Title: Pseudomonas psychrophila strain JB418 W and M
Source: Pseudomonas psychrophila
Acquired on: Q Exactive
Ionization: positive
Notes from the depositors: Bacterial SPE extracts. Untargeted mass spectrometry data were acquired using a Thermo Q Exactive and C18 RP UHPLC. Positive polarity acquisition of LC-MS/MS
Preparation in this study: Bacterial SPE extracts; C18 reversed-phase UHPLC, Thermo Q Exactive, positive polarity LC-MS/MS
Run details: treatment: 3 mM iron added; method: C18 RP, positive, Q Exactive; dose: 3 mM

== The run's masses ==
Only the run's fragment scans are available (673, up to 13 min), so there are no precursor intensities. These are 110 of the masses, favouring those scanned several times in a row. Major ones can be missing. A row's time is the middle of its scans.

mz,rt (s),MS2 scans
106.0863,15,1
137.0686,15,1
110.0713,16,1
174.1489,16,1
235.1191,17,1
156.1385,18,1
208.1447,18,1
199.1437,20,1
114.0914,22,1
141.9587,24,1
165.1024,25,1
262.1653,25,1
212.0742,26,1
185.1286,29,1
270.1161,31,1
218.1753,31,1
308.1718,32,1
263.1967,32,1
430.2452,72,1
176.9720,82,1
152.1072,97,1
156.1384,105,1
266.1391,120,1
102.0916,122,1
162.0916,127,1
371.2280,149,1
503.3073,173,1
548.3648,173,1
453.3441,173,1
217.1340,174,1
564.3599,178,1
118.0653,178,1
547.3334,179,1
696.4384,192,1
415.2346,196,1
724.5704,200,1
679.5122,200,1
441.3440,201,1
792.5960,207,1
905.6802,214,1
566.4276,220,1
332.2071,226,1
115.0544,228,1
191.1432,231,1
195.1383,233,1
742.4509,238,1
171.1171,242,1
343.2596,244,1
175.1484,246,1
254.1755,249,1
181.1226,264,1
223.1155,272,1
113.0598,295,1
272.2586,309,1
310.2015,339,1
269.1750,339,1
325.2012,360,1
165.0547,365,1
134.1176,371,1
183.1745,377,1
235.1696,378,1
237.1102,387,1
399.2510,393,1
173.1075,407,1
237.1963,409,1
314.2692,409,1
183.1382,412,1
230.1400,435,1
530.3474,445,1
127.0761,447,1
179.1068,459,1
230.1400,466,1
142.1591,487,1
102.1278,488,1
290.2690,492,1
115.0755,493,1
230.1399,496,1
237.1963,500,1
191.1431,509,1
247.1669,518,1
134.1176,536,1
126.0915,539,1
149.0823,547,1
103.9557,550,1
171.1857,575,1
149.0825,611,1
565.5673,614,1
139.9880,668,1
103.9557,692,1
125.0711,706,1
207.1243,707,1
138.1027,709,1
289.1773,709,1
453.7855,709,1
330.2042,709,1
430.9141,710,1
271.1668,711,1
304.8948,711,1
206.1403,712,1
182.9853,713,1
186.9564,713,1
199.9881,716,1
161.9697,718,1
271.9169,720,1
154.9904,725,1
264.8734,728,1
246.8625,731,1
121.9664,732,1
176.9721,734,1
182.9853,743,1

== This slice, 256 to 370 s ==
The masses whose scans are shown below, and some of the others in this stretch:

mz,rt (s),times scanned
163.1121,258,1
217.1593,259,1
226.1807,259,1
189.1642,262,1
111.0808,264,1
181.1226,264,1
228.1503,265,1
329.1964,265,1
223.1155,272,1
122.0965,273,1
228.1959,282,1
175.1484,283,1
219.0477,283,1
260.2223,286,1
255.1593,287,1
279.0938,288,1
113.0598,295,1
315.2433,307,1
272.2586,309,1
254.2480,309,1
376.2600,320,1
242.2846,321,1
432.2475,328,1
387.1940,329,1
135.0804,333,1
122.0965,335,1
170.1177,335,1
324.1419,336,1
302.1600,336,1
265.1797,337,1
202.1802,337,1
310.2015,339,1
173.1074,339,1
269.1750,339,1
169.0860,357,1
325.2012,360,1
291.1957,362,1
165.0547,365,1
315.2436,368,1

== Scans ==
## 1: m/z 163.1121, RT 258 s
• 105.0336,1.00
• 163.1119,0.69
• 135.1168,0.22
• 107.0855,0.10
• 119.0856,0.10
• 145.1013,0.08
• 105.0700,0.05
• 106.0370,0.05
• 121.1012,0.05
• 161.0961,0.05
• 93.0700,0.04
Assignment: Ion formula C11H15O+; adduct and structure open. (p = 1.00).
Annotated peaks:
163.1119 C11H15O+ (precursor)
145.1013 C11H13+ loss of H2O
135.1168 C10H15+ loss of CO
121.1012 C9H13+ loss of C2H2O
119.0856 C9H11+ loss of C2H4O
107.0855 C8H11+ loss of C3H4O
105.0700 C8H9+ loss of C3H6O
105.0336 C7H5O+ loss of C4H10
93.0700 C7H9+ loss of C4H6O

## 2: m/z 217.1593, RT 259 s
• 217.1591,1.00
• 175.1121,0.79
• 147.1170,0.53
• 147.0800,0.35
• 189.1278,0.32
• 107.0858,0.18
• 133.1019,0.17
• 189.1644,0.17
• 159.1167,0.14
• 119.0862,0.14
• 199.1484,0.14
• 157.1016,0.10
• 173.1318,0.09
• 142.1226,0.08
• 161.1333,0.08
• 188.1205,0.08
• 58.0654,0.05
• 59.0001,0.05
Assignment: Ion formula C15H21O+; adduct and structure open. (p = 0.97).
Annotated peaks:
217.1591 C15H21O+ (precursor)
199.1484 C15H19+ loss of H2O
189.1644 C14H21+ loss of CO
189.1278 C13H17O+ loss of C2H4
175.1121 C12H15O+ loss of C3H6
173.1318 C13H17+ loss of C2H4O
161.1333 C12H17+ loss of C3H4O
159.1167 C12H15+ loss of C3H6O
157.1016 C12H13+ loss of C3H8O
147.1170 C11H15+ loss of C4H6O
147.0800 C10H11O+ loss of C5H10
133.1019 C10H13+ loss of C5H8O
119.0862 C9H11+ loss of C6H10O
107.0858 C8H11+ loss of C7H10O

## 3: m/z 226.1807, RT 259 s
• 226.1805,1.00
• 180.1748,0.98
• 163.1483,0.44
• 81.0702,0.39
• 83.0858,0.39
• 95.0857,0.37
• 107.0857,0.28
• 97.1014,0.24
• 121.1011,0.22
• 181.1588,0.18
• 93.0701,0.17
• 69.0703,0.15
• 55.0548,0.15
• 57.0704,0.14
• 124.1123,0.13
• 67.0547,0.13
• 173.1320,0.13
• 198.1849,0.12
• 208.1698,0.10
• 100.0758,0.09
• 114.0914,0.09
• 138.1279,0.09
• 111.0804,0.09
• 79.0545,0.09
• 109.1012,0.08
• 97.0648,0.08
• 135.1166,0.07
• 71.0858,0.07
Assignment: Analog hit: FA 13:1;O2 | [M+H-H2O]+ | delta -0.9840 | +HN -O. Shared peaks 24, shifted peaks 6. Ion formula C13H24NO2+. Likely change: O replaced by NH (such as acid to amide). The scaffold is a hypothesis.
Annotated peaks:
226.1805 C13H24NO2+ (precursor)
181.1588 C12H21O+ loss of CH3NO
180.1748 C12H22N+ loss of CH2O2
163.1483 C12H19+ loss of CH5NO2
138.1279 C9H16N+ loss of C4H8O2
135.1166 C10H15+ loss of C3H9NO2
124.1123 C8H14N+ loss of C5H10O2
121.1011 C9H13+ loss of C4H11NO2
114.0914 C6H12NO+ loss of C7H12O
111.0804 C7H11O+ loss of C6H13NO
109.1012 C8H13+ loss of C5H11NO2
107.0857 C8H11+ loss of C5H13NO2
100.0758 C5H10NO+ loss of C8H14O
97.1014 C7H13+ loss of C6H11NO2
97.0648 C6H9O+ loss of C7H15NO
95.0857 C7H11+ loss of C6H13NO2
93.0701 C7H9+ loss of C6H15NO2
83.0858 C6H11+ loss of C7H13NO2
81.0702 C6H9+ loss of C7H15NO2
79.0545 C6H7+ loss of C7H17NO2
71.0858 C5H11+ loss of C8H13NO2
69.0703 C5H9+ loss of C8H15NO2
67.0547 C5H7+ loss of C8H17NO2
57.0704 C4H9+ loss of C9H15NO2
55.0548 C4H7+ loss of C9H17NO2

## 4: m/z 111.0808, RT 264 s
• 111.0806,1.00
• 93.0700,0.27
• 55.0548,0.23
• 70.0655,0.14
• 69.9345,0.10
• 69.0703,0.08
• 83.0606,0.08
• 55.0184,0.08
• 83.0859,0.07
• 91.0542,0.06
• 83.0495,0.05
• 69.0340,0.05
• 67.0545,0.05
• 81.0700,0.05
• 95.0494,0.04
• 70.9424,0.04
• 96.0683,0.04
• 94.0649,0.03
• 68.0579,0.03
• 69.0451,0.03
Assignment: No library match. Formula: undetermined. Losses from the precursor: H2O to 93.0700, CO to 83.0859, C2H2O to 69.0703, C4H8 to 55.0184. By mass alone: 95.0494 C6H7O+, 93.0700 C7H9+, 83.0859 C6H11+, 83.0606 C4H7N2+, 83.0495 C5H7O+, 81.0700 C6H9+, 70.0655 C4H8N+, 69.0703 C5H9+, 69.0451 C3H5N2+, 69.0340 C4H5O+, 67.0545 C5H7+, 55.0548 C4H7+, 55.0184 C3H3O+.

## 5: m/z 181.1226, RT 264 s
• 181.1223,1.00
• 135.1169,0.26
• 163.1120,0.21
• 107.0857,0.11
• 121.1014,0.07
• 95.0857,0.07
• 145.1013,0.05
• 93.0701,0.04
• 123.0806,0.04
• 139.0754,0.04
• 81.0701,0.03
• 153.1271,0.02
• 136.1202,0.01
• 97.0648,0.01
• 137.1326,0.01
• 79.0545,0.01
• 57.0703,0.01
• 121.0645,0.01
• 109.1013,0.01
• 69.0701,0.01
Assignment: Neutral formula C11H16O2 ([M+H]+); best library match Dihydroactinidiolide, SMILES CC1(C)CCCC2(C)OC(=O)C=C12.
Annotated peaks:
181.1223 C11H17O2+ (precursor)
163.1120 C11H15O+ loss of H2O
153.1271 C10H17O+ loss of CO
145.1013 C11H13+ loss of 2 H2O
139.0754 C8H11O2+ loss of C3H6
137.1326 C10H17+ loss of CO2
135.1169 C10H15+ loss of CH2O2
123.0806 C8H11O+ loss of C3H6O
121.1014 C9H13+ loss of C2H4O2
121.0645 C8H9O+ loss of C3H8O
109.1013 C8H13+ loss of C3H4O2
107.0857 C8H11+ loss of C3H6O2
97.0648 C6H9O+ loss of C5H8O
95.0857 C7H11+ loss of C4H6O2
93.0701 C7H9+ loss of C4H8O2
81.0701 C6H9+ loss of C5H8O2
79.0545 C6H7+ loss of C5H10O2
69.0701 C5H9+ loss of C6H8O2
57.0703 C4H9+ loss of C7H8O2

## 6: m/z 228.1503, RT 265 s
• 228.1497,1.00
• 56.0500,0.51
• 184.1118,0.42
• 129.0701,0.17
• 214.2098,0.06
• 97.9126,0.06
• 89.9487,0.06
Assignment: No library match. Ranked ion formulas (unconfirmed): C14H18N3+, score 0.52. The first would be C14H17N3 as [M+H]+. If C14H18N3+: fragment formulas: 184.1118 C13H14N+, 129.0701 C10H9+, 56.0500 C3H6N+.

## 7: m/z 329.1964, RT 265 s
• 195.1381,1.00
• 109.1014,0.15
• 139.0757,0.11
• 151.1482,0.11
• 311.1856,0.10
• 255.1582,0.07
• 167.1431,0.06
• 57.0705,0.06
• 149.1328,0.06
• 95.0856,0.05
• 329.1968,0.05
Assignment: Ion C17H29O6+, likely [M+H]+ of C17H28O6; structure open. (p = 0.80).
Annotated peaks:
329.1968 C17H29O6+ (precursor)
311.1856 C17H27O5+ loss of H2O
195.1381 C12H19O2+ loss of C5H10O4
167.1431 C11H19O+ loss of C6H10O5
151.1482 C11H19+ loss of C6H10O6
149.1328 C11H17+ loss of C6H12O6
139.0757 C8H11O2+ loss of C9H18O4
109.1014 C8H13+
95.0856 C7H11+
57.0705 C4H9+

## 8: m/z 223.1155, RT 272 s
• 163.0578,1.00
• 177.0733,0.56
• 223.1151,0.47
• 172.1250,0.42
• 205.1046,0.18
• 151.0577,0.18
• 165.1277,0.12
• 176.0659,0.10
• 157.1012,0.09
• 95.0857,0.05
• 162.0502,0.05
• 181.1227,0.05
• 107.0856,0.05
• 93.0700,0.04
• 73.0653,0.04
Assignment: Ion C13H19OS+, likely [M+H]+ of C13H18OS; structure open. (p = 0.90).
Annotated peaks:
223.1151 C13H19OS+ (precursor)
205.1046 C13H17S+ loss of H2O
177.0733 C11H13S+ loss of C2H6O
172.1250 C13H16+•
165.1277 C11H17O+ loss of C2H2S
163.0578 C10H11S+ loss of C3H8O
157.1012 C12H13+
151.0577 C9H11S+ loss of C4H8O
107.0856 C8H11+ loss of C5H8OS
95.0857 C7H11+ loss of C6H8OS
93.0700 C7H9+ loss of C6H10OS
73.0653 C4H9O+ loss of C9H10S

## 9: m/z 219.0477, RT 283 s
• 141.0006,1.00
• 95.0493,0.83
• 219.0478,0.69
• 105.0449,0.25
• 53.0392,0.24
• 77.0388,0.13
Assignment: [M+H]+ of C12H10O2S, probably Diphenylsulfone, O=S(=O)(c1ccccc1)c1ccccc1. (p = 0.90).
Structure candidates for C12H10O2S [M+H]+, most likely first:
Diphenylsulfone, O=S(=O)(c1ccccc1)c1ccccc1 0.90
something else 0.10
Annotated peaks:
219.0478 C12H11O2S+ (precursor)
141.0006 C6H5O2S+ loss of C6H6
95.0493 C6H7O+ loss of C6H4OS
77.0388 C6H5+ phenyl
53.0392 C4H5+ loss of C8H6O2S

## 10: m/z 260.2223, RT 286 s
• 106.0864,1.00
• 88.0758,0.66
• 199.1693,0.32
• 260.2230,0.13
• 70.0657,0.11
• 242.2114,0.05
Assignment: [M+H]+ of C14H29NO3, probably N,N-bis(2-hydroxyethyl)decanamide, CCCCCCCCCC(=O)N(CCO)CCO. (p = 0.77).
Structure candidates for C14H29NO3 [M+H]+, most likely first:
N,N-bis(2-hydroxyethyl)decanamide, CCCCCCCCCC(=O)N(CCO)CCO 0.77
something else 0.23
Annotated peaks:
260.2230 C14H30NO3+ (precursor)
242.2114 C14H28NO2+ loss of H2O
199.1693 C12H23O2+ loss of C2H7NO
106.0864 C4H12NO2+ loss of C10H18O
88.0758 C4H10NO+ loss of C10H20O2
70.0657 C4H8N+ loss of C10H22O3

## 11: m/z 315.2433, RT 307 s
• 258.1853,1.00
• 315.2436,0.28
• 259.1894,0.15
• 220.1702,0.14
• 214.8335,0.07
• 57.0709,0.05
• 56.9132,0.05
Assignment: Tentative composition C20H31N2O+. (p = 0.88).
Annotated peaks:
315.2436 C20H31N2O+ (precursor)
258.1853 C17H24NO+ loss of C3H7N
220.1702 C14H22NO+ loss of C6H9N
57.0709 C4H9+

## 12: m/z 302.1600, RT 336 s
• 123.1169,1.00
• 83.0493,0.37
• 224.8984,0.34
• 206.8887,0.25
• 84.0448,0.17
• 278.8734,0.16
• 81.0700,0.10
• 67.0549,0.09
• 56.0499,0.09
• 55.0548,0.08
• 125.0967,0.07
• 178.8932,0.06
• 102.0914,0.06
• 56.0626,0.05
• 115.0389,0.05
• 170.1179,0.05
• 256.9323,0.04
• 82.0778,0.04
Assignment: Tentative composition C14H24NO6+. (p = 0.57).
Annotated peaks:
170.1179 C9H16NO2+ loss of C5H8O4
125.0967 C8H13O+ loss of C6H11NO5
123.1169 C9H15+ loss of C5H9NO6
115.0389 C5H7O3+ loss of C9H17NO3
102.0914 C5H12NO+
84.0448 C4H6NO+
83.0493 C5H7O+
81.0700 C6H9+
67.0549 C5H7+
56.0499 C3H6N+
55.0548 C4H7+

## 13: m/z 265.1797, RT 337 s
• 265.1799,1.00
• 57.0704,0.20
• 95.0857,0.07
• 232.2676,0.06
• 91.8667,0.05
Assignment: Ion C16H25O3+, likely [M+H]+ of C16H24O3; structure open. (p = 0.71).
Structure candidates for C16H24O3 [M+H]+, most likely first:
Methyl 3,5-di-tert-butyl-4-hydroxybenzoate, COC(=O)c1cc(C(C)(C)C)c(O)c(C(C)(C)C)c1 0.13
something else 0.87
Annotated peaks:
265.1799 C16H25O3+ (precursor)
95.0857 C7H11+ loss of C9H14O3
57.0704 C4H9+

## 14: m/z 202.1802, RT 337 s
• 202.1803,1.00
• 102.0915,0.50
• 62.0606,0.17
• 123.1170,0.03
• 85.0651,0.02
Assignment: Tentatively 4-Hydroxy-1-(2-hydroxyethyl)-2,2,6,6-tetramethylpiperidine, CC1(C)CC(O)CC(C)(C)N1CCO (C11H23NO2, [M+H]+). (p = 0.51).
Structure candidates for C11H23NO2 [M+H]+, most likely first:
4-Hydroxy-1-(2-hydroxyethyl)-2,2,6,6-tetramethylpiperidine, CC1(C)CC(O)CC(C)(C)N1CCO 0.51
1-(2-hydroxyethyl)-2,2,5,6-tetramethylpiperidin-4-ol, CC1C(O)CC(C)(C)N(CCO)C1C 0.04
1-(2-hydroxyethyl)-2,2,5,5-tetramethylpiperidin-4-ol, CC1(C)CN(CCO)C(C)(C)CC1O 0.04
something else 0.41
Annotated peaks:
202.1803 C11H24NO2+ (precursor)
123.1170 C9H15+
102.0915 C5H12NO+ loss of C6H12O
85.0651 C5H9O+ loss of C6H15NO
62.0606 C2H8NO+ loss of C9H16O

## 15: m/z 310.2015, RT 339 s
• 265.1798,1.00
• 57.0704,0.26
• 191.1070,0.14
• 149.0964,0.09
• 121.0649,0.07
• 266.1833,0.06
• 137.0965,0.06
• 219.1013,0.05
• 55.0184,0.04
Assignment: Ion formula C17H28NO4+; adduct and structure open. (p = 1.00).
Annotated peaks:
265.1798 C16H25O3+ loss of CH3NO
191.1070 C12H15O2+ loss of C5H13NO2
149.0964 C10H13O+ loss of C7H15NO3
137.0965 C9H13O+ loss of C8H15NO3
121.0649 C8H9O+ loss of C9H19NO3
57.0704 C4H9+
55.0184 C3H3O+

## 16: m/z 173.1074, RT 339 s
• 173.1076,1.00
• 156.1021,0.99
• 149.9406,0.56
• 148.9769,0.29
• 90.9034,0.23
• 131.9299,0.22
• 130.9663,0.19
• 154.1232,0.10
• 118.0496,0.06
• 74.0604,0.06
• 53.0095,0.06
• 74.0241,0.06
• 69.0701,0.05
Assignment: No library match. Formula: undetermined.

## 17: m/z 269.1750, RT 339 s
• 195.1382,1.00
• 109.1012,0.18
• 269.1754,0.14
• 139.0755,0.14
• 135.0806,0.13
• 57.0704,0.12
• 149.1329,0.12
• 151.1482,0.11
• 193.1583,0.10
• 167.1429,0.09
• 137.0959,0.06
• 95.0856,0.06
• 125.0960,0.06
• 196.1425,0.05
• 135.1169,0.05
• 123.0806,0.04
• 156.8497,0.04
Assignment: Ion C15H25O4+, likely [M+H]+ of C15H24O4; structure open. (p = 0.85).
Annotated peaks:
269.1754 C15H25O4+ (precursor)
195.1382 C12H19O2+ loss of C3H6O2
193.1583 C13H21O+ loss of C2H4O3
167.1429 C11H19O+ loss of C4H6O3
151.1482 C11H19+ loss of C4H6O4
149.1329 C11H17+ loss of C4H8O4
139.0755 C8H11O2+ loss of C7H14O2
137.0959 C9H13O+ loss of C6H12O3
135.1169 C10H15+ loss of C5H10O4
135.0806 C9H11O+ loss of C6H14O3
125.0960 C8H13O+ loss of C7H12O3
123.0806 C8H11O+ loss of C7H14O3
109.1012 C8H13+ loss of C7H12O4
95.0856 C7H11+ loss of C8H14O4
57.0704 C4H9+

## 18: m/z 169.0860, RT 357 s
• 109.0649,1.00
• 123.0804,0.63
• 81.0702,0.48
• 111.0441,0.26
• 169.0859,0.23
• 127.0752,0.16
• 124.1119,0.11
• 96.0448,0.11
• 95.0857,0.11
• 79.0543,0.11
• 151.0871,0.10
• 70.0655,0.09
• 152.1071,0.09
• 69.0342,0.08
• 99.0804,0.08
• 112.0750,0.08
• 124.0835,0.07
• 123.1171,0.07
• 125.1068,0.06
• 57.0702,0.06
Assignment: Ion C9H13O3+, likely [M+H]+ of C9H12O3; structure open. (p = 0.93).
Structure candidates for C9H12O3 [M+H]+, most likely first:
3-methyl-2-(3-oxobutyl)-2H-furan-5-one, CC(=O)CCC1OC(=O)C=C1C 0.40
3,5-dimethyl-5-(2-oxopropyl)furan-2-one, CC(=O)CC1(C)C=C(C)C(=O)O1 0.10
CC(=O)CCC1=C(C)COC1=O (in silico) 0.05
something else 0.45
Annotated peaks:
169.0859 C9H13O3+ (precursor)
127.0752 C7H11O2+ loss of C2H2O
123.0804 C8H11O+ loss of CH2O2
111.0441 C6H7O2+ loss of C3H6O
109.0649 C7H9O+ loss of C2H4O2
99.0804 C6H11O+ loss of C3H2O2
95.0857 C7H11+ loss of C2H2O3
81.0702 C6H9+ loss of C3H4O3
79.0543 C6H7+ loss of C3H6O3
69.0342 C4H5O+ loss of C5H8O2
57.0702 C4H9+ loss of C5H4O3

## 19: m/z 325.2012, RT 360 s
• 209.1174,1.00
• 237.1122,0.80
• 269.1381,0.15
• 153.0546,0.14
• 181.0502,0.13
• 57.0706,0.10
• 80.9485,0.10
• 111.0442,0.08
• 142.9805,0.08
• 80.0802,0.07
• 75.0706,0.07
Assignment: Ion C18H29O5+, likely [M+H]+ of C18H28O5; structure open. (p = 0.81).
Annotated peaks:
269.1381 C14H21O5+ loss of C4H8
237.1122 C13H17O4+ loss of C5H12O
209.1174 C12H17O3+ loss of C6H12O2
181.0502 C9H9O4+ loss of C9H20O
153.0546 C8H9O3+ loss of C10H20O2
111.0442 C6H7O2+
57.0706 C4H9+

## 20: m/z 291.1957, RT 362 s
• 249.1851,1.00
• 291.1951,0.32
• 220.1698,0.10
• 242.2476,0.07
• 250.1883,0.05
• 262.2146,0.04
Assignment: Tentative composition C18H27O3+. (p = 0.86).
Annotated peaks:
291.1951 C18H27O3+ (precursor)
249.1851 C16H25O2+ loss of C2H2O

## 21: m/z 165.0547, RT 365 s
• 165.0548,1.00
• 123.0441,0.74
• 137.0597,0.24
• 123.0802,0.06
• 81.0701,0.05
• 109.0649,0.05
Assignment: Ion formula C9H9O3+; adduct and structure open. (p = 1.00).
Annotated peaks:
165.0548 C9H9O3+ (precursor)
137.0597 C8H9O2+ loss of CO
123.0441 C7H7O2+ loss of C2H2O
109.0649 C7H9O+ loss of C2O2
81.0701 C6H9+ loss of C3O3

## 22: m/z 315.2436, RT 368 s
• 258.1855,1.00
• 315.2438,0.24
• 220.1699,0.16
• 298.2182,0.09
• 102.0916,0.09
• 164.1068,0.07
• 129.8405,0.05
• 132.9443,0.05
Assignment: Tentative composition C20H31N2O+. (p = 0.88).
Annotated peaks:
315.2438 C20H31N2O+ (precursor)
258.1855 C17H24NO+ loss of C3H7N
220.1699 C14H22NO+ loss of C6H9N
164.1068 C10H14NO+ loss of C10H17N
102.0916 C5H12NO+

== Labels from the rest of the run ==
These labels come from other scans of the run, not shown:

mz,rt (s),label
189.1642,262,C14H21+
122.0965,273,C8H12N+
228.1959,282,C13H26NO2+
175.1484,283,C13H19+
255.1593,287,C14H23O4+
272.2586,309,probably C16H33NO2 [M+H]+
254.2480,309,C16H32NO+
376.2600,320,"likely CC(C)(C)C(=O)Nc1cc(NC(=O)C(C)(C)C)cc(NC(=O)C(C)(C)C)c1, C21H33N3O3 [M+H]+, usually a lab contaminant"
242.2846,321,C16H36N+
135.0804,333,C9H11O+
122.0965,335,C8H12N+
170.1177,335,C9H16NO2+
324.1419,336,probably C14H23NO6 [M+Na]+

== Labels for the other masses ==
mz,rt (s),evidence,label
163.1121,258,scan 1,C11H15O+
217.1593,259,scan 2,C15H21O+
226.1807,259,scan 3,C13H24NO2+
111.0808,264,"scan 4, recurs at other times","unknown (perhaps background, or a peak's tail)"
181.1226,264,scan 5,"putatively Dihydroactinidiolide, C11H16O2 [M+H]+"
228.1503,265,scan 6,unknown
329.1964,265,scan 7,probably C17H28O6 [M+H]+
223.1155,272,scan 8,probably C13H18OS [M+H]+
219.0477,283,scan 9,"likely Diphenylsulfone, C12H10O2S [M+H]+, usually a lab contaminant"
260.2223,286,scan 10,"likely N,N-bis(2-hydroxyethyl)decanamide, C14H29NO3 [M+H]+, usually a lab contaminant"
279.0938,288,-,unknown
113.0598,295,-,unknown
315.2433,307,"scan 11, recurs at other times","tentatively C20H31N2O+ (perhaps background, or a peak's tail)"
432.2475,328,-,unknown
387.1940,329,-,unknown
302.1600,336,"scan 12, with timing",probably [M+H]+ of the molecule that gives 324.1419 (C14H23NO6)
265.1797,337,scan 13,probably C16H24O3 [M+H]+
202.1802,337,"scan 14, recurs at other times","tentatively 4-Hydroxy-1-(2-hydroxyethyl)-2,2,6,6-tetramethylpiperidine, C11H23NO2 [M+H]+, usually a lab contaminant (perhaps background, or a peak's tail)"
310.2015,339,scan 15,C17H28NO4+
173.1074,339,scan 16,unknown
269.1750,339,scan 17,probably C15H24O4 [M+H]+
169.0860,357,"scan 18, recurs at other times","probably C9H12O3 [M+H]+ (perhaps background, or a peak's tail)"
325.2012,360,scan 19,probably C18H28O5 [M+H]+
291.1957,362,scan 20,tentatively C18H27O3+
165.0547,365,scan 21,C9H9O3+
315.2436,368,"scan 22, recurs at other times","tentatively C20H31N2O+ (perhaps background, or a peak's tail)"

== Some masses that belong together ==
- At 336 s, 2 masses probably come from one molecule, C14H23NO6: 324.1419 [M+Na]+ and 302.1600 [M+H]+.